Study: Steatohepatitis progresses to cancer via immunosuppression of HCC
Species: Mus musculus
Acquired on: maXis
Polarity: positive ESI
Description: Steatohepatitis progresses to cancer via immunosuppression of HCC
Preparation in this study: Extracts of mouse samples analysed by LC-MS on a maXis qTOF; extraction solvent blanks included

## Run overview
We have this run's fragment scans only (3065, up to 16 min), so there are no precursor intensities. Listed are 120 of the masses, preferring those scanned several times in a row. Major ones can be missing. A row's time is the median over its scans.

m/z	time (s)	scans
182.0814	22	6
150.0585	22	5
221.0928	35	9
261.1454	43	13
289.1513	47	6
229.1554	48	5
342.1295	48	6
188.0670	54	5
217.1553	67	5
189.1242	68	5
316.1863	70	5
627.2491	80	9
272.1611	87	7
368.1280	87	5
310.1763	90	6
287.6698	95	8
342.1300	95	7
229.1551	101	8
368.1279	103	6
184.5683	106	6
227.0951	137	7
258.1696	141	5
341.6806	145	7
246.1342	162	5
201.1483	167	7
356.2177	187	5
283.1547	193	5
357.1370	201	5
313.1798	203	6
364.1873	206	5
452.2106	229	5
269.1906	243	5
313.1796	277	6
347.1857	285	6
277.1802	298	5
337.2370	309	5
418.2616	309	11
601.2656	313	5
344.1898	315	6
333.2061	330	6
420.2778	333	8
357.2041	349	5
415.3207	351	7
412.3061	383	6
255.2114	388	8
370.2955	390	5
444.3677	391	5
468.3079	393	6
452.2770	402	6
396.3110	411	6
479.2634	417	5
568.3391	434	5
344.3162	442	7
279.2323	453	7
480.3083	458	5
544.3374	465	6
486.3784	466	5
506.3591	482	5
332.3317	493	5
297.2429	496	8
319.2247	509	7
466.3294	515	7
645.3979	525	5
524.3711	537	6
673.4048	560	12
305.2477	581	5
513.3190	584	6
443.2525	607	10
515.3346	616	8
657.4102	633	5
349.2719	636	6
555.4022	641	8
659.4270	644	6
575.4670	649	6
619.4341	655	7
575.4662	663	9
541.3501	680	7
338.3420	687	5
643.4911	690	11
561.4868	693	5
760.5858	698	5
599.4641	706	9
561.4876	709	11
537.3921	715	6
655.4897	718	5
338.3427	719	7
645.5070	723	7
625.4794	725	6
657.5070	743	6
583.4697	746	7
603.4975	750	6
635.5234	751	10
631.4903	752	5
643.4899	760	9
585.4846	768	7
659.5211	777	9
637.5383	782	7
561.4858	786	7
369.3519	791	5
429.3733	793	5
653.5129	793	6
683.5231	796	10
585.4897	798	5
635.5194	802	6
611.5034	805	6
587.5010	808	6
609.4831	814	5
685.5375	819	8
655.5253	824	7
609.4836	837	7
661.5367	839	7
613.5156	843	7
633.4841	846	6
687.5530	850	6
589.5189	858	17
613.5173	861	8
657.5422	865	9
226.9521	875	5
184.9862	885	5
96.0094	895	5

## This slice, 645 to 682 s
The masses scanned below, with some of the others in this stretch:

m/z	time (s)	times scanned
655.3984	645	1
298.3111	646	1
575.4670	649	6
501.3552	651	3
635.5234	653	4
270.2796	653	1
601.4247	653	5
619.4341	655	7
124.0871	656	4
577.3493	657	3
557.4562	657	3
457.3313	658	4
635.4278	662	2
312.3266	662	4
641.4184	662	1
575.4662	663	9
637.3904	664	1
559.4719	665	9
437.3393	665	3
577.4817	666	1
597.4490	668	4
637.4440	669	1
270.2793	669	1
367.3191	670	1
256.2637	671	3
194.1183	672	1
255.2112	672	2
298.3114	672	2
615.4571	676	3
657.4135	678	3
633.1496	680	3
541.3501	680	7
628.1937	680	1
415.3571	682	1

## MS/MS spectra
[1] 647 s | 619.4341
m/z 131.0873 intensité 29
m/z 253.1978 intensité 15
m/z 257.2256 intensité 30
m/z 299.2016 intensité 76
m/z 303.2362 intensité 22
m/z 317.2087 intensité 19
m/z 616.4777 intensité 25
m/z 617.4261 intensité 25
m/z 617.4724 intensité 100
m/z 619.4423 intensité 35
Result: Best ion formula, uncertain: C40H59O5+. A better scan would help confirm this.

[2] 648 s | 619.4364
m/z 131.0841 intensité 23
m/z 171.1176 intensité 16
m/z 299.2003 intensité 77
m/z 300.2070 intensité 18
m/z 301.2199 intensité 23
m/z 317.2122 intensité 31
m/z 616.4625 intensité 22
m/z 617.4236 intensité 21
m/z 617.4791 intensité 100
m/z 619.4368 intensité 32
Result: Best ion formula, uncertain: C40H59O5+.

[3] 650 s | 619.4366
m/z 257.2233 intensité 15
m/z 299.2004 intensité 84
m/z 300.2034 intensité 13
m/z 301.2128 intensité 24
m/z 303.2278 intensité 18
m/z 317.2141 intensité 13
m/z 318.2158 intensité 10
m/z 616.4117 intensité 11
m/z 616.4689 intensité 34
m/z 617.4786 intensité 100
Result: Best ion formula, uncertain: C40H59O5+. A better scan would help confirm this.

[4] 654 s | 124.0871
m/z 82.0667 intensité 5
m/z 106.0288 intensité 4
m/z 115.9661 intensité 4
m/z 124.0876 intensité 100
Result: Best ion formula, uncertain: C6H10N3+.

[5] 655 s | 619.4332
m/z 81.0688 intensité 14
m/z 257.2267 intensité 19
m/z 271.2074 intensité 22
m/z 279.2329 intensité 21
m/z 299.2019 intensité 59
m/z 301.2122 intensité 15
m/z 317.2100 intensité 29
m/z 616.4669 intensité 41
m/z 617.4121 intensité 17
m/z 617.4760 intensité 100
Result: Best ion formula, uncertain: C40H59O5+. A better scan would help confirm this.

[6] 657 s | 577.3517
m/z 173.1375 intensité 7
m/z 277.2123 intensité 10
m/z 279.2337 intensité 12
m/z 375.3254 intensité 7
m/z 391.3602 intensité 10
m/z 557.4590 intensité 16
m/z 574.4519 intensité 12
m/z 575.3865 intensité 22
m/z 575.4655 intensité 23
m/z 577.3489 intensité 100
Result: Best ion formula, uncertain: C34H50NaO6+. This ion alone may not settle the call.

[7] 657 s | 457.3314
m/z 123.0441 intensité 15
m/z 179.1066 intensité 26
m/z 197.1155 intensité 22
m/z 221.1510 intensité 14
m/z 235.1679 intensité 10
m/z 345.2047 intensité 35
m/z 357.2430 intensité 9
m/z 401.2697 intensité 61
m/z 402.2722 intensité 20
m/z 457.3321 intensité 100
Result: Best ion formula, uncertain: C29H45O4+.
Assigned peaks:
  123.0441 C7H7O2+
  179.1066 C11H15O2+
  235.1679 C15H23O2+
  345.2047 C21H29O4+ (C8H16 lost)
  357.2430 C23H33O3+ (C6H12O lost)
  401.2697 C25H37O4+ (C4H8 lost)
  457.3321 precursor

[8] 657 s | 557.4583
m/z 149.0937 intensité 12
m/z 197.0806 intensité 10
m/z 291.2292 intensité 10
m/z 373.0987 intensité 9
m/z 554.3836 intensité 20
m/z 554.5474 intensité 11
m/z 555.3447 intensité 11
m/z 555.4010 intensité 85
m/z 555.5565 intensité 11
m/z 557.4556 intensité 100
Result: Best ion formula, uncertain: C36H61O4+. A better scan would help confirm this.

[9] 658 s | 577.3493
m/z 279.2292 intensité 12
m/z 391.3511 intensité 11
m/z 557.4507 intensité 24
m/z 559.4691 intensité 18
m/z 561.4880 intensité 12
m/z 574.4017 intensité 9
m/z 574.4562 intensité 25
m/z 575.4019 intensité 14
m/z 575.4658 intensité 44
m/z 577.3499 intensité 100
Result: Best ion formula, uncertain: C34H50NaO6+. This ion alone may not settle the call.

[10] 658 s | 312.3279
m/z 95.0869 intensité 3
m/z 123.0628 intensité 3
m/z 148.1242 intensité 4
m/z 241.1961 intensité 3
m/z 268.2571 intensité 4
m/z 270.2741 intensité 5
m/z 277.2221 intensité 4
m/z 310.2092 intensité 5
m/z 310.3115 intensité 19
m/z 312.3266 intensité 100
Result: Best ion formula, uncertain: C20H42NO+. A better scan would help confirm this.

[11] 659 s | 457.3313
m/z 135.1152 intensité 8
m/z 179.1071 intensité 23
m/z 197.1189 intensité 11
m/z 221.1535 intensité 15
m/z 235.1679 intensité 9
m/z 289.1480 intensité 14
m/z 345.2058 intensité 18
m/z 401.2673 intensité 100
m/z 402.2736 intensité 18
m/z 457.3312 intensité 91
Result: Best ion formula, uncertain: C29H45O4+.
Assigned peaks:
  179.1071 C11H15O2+
  221.1535 C14H21O2+
  235.1679 C15H23O2+
  345.2058 C21H29O4+ (C8H16 lost)
  401.2673 C25H37O4+ (C4H8 lost)
  457.3312 precursor

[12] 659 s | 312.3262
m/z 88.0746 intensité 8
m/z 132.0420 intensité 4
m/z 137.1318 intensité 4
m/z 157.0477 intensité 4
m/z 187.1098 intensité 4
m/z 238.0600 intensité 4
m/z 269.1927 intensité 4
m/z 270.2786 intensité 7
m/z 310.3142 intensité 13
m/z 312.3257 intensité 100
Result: Best ion formula, uncertain: C20H42NO+. A better scan would help confirm this.

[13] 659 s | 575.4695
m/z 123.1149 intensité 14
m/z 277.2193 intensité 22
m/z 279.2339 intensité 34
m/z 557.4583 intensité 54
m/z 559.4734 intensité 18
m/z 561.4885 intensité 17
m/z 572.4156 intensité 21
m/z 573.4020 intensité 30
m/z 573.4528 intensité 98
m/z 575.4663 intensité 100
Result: Best ion formula, uncertain: C36H63O5+. A better scan would help confirm this.

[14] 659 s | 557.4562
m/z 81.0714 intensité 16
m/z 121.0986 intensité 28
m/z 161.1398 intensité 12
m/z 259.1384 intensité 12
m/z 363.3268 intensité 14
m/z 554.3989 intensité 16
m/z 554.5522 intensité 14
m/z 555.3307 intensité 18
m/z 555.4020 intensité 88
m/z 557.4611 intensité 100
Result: Low-mass fragments fit 161.1398 C6H17N4O+.

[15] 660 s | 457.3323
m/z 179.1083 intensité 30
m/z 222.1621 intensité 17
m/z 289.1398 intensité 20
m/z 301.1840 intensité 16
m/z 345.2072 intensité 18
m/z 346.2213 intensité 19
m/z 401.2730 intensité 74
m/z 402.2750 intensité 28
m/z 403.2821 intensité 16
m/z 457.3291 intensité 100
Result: Best ion formula, uncertain: C29H45O4+. A better scan would help confirm this.

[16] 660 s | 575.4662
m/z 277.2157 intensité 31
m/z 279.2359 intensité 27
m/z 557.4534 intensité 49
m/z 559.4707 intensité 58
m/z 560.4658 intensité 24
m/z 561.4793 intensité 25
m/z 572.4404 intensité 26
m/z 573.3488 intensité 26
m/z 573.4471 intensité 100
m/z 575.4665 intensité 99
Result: Best ion formula, uncertain: C36H63O5+.

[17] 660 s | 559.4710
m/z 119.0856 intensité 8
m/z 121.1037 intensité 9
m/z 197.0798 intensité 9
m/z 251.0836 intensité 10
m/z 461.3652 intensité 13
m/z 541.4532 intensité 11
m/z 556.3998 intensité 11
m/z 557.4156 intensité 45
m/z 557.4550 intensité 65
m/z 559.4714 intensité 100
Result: Best ion formula, uncertain: C36H63O4+.

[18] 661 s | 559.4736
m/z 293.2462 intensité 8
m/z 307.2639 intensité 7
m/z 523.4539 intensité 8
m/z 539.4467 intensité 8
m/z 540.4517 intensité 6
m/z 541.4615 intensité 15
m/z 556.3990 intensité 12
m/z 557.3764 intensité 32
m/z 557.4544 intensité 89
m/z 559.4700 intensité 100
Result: Best ion formula, uncertain: C36H63O4+.

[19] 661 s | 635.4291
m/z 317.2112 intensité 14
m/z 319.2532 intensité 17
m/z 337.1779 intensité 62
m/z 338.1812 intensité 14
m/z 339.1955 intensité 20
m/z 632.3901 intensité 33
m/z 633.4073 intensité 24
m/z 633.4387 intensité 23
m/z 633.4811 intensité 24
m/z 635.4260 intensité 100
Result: Best ion formula, uncertain: C38H60NaO6+.

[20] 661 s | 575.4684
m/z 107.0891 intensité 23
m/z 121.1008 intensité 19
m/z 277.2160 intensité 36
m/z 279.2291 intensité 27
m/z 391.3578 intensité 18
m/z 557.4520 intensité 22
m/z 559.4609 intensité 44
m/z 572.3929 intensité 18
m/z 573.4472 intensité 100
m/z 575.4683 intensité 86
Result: Best ion formula, uncertain: C36H63O5+. A better scan would help confirm this.

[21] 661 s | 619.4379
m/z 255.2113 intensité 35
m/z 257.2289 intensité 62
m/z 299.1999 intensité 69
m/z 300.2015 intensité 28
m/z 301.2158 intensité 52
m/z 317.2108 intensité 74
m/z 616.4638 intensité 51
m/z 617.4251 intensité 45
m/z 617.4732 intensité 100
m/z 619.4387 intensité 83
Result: Not annotated.

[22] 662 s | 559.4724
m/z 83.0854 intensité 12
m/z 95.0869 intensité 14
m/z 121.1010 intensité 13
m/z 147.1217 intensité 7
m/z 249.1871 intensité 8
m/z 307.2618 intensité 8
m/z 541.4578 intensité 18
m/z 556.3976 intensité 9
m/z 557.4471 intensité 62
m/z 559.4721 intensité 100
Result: Best ion formula, uncertain: C36H63O4+.

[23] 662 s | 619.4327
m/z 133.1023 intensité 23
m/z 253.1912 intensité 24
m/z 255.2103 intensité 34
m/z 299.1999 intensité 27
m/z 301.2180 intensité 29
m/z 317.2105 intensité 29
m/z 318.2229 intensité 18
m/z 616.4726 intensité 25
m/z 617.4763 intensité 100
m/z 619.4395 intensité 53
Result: No annotation.

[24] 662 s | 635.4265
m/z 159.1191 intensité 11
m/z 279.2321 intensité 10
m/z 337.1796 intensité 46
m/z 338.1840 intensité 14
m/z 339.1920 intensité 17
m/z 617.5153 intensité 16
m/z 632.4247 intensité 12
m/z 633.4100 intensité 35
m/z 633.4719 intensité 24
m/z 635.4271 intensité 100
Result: No annotation.

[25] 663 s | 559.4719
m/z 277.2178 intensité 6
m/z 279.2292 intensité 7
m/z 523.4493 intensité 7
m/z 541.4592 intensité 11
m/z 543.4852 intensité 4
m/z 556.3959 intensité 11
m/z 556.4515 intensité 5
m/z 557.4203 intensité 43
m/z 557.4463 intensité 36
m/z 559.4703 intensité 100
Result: Best ion formula, uncertain: C36H63O4+. A better scan would help confirm this.

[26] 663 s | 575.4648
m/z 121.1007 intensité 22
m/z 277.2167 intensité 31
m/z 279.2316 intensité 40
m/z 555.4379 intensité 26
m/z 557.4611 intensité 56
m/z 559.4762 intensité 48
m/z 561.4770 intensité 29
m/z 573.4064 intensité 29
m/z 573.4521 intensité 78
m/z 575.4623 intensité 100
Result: Low-mass fragments fit 121.1007 C9H13+.

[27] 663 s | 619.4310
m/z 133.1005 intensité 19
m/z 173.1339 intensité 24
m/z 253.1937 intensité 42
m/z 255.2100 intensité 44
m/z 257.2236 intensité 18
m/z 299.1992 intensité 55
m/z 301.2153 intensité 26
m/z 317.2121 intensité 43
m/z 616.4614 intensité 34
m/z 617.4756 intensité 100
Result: Low-mass fragments fit 133.1005 C10H13+.

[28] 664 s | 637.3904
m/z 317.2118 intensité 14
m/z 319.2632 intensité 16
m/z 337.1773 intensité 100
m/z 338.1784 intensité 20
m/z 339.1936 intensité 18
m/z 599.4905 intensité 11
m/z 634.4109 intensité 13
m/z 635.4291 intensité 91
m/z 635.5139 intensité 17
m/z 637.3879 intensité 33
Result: No confident match or formula.

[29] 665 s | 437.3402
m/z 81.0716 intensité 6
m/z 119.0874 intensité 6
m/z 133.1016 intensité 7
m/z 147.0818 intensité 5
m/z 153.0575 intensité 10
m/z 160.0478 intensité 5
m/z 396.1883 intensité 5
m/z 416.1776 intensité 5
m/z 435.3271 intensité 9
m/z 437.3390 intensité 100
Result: Best ion formula, uncertain: C28H46NaO2+. This ion alone may not settle the call.

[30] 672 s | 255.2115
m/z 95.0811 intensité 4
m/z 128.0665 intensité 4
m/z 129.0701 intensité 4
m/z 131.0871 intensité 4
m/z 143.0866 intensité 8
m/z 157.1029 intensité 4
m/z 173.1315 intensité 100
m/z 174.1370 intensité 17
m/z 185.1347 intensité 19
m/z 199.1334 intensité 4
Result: Best ion formula, uncertain: C19H27+. May be an in-source fragment.

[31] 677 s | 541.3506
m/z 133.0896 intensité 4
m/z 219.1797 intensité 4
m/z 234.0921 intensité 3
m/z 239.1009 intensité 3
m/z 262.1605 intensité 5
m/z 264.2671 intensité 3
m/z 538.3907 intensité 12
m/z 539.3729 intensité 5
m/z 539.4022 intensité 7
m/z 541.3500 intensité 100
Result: Unknown.

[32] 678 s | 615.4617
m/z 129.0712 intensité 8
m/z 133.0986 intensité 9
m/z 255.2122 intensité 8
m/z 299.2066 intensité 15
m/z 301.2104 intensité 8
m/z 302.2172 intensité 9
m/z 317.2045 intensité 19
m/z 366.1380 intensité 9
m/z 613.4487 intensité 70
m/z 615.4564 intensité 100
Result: Best ion formula, uncertain: C36H64NaO6+. A better scan would help confirm this.

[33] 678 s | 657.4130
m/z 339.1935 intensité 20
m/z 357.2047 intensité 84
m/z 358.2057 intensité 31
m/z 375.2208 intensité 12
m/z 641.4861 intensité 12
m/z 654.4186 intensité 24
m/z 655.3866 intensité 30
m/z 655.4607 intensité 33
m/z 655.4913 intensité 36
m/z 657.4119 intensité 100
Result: Best ion formula, uncertain: C40H58NaO6+.

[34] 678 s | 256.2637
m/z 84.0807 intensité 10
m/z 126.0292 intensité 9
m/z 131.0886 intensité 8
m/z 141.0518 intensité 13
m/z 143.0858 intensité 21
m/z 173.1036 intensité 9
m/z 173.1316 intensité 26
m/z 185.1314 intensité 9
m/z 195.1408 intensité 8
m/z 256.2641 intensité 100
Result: Best ion formula, uncertain: C16H34NO+. May be an in-source fragment.

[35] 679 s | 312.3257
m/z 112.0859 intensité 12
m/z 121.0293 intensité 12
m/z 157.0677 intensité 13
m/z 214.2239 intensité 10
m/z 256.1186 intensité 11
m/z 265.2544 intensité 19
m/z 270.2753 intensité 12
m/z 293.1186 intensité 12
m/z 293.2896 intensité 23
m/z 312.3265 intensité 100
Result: Best ion formula, uncertain: C20H42NO+. A better scan would help confirm this. Much of the strong signal is not assigned to this ion.

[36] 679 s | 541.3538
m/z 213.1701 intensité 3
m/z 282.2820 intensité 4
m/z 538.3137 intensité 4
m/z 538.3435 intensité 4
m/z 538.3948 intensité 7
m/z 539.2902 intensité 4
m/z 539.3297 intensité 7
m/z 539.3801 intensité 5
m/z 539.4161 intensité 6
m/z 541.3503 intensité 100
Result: Unknown.

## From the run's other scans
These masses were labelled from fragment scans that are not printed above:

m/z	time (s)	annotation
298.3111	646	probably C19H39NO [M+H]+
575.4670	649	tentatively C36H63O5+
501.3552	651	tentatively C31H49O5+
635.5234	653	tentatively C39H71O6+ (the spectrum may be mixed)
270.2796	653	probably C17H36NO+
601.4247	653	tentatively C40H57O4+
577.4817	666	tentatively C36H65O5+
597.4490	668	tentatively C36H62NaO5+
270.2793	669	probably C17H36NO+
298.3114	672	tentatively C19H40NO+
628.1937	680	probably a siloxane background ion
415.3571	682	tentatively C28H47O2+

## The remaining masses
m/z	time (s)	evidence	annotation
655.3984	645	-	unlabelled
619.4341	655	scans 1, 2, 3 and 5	tentatively C40H59O5+
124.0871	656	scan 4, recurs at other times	tentatively C6H10N3+ (perhaps background, or a peak's tail)
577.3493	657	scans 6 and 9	tentatively C34H50NaO6+
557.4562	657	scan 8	tentatively C36H61O4+
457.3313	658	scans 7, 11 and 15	tentatively C29H45O4+
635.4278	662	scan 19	tentatively C38H60NaO6+
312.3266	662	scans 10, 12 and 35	tentatively C20H42NO+
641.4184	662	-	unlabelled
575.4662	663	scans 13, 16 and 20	tentatively C36H63O5+
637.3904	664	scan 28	unlabelled
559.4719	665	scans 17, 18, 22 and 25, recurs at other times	tentatively C36H63O4+ (perhaps background, or a peak's tail)
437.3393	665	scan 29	tentatively C28H46NaO2+
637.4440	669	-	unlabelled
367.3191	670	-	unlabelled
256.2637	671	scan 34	tentatively C16H34NO+
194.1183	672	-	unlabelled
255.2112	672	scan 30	tentatively C19H27+
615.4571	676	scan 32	tentatively C36H64NaO6+
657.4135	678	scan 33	tentatively C40H58NaO6+
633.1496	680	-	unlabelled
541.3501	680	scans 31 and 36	unlabelled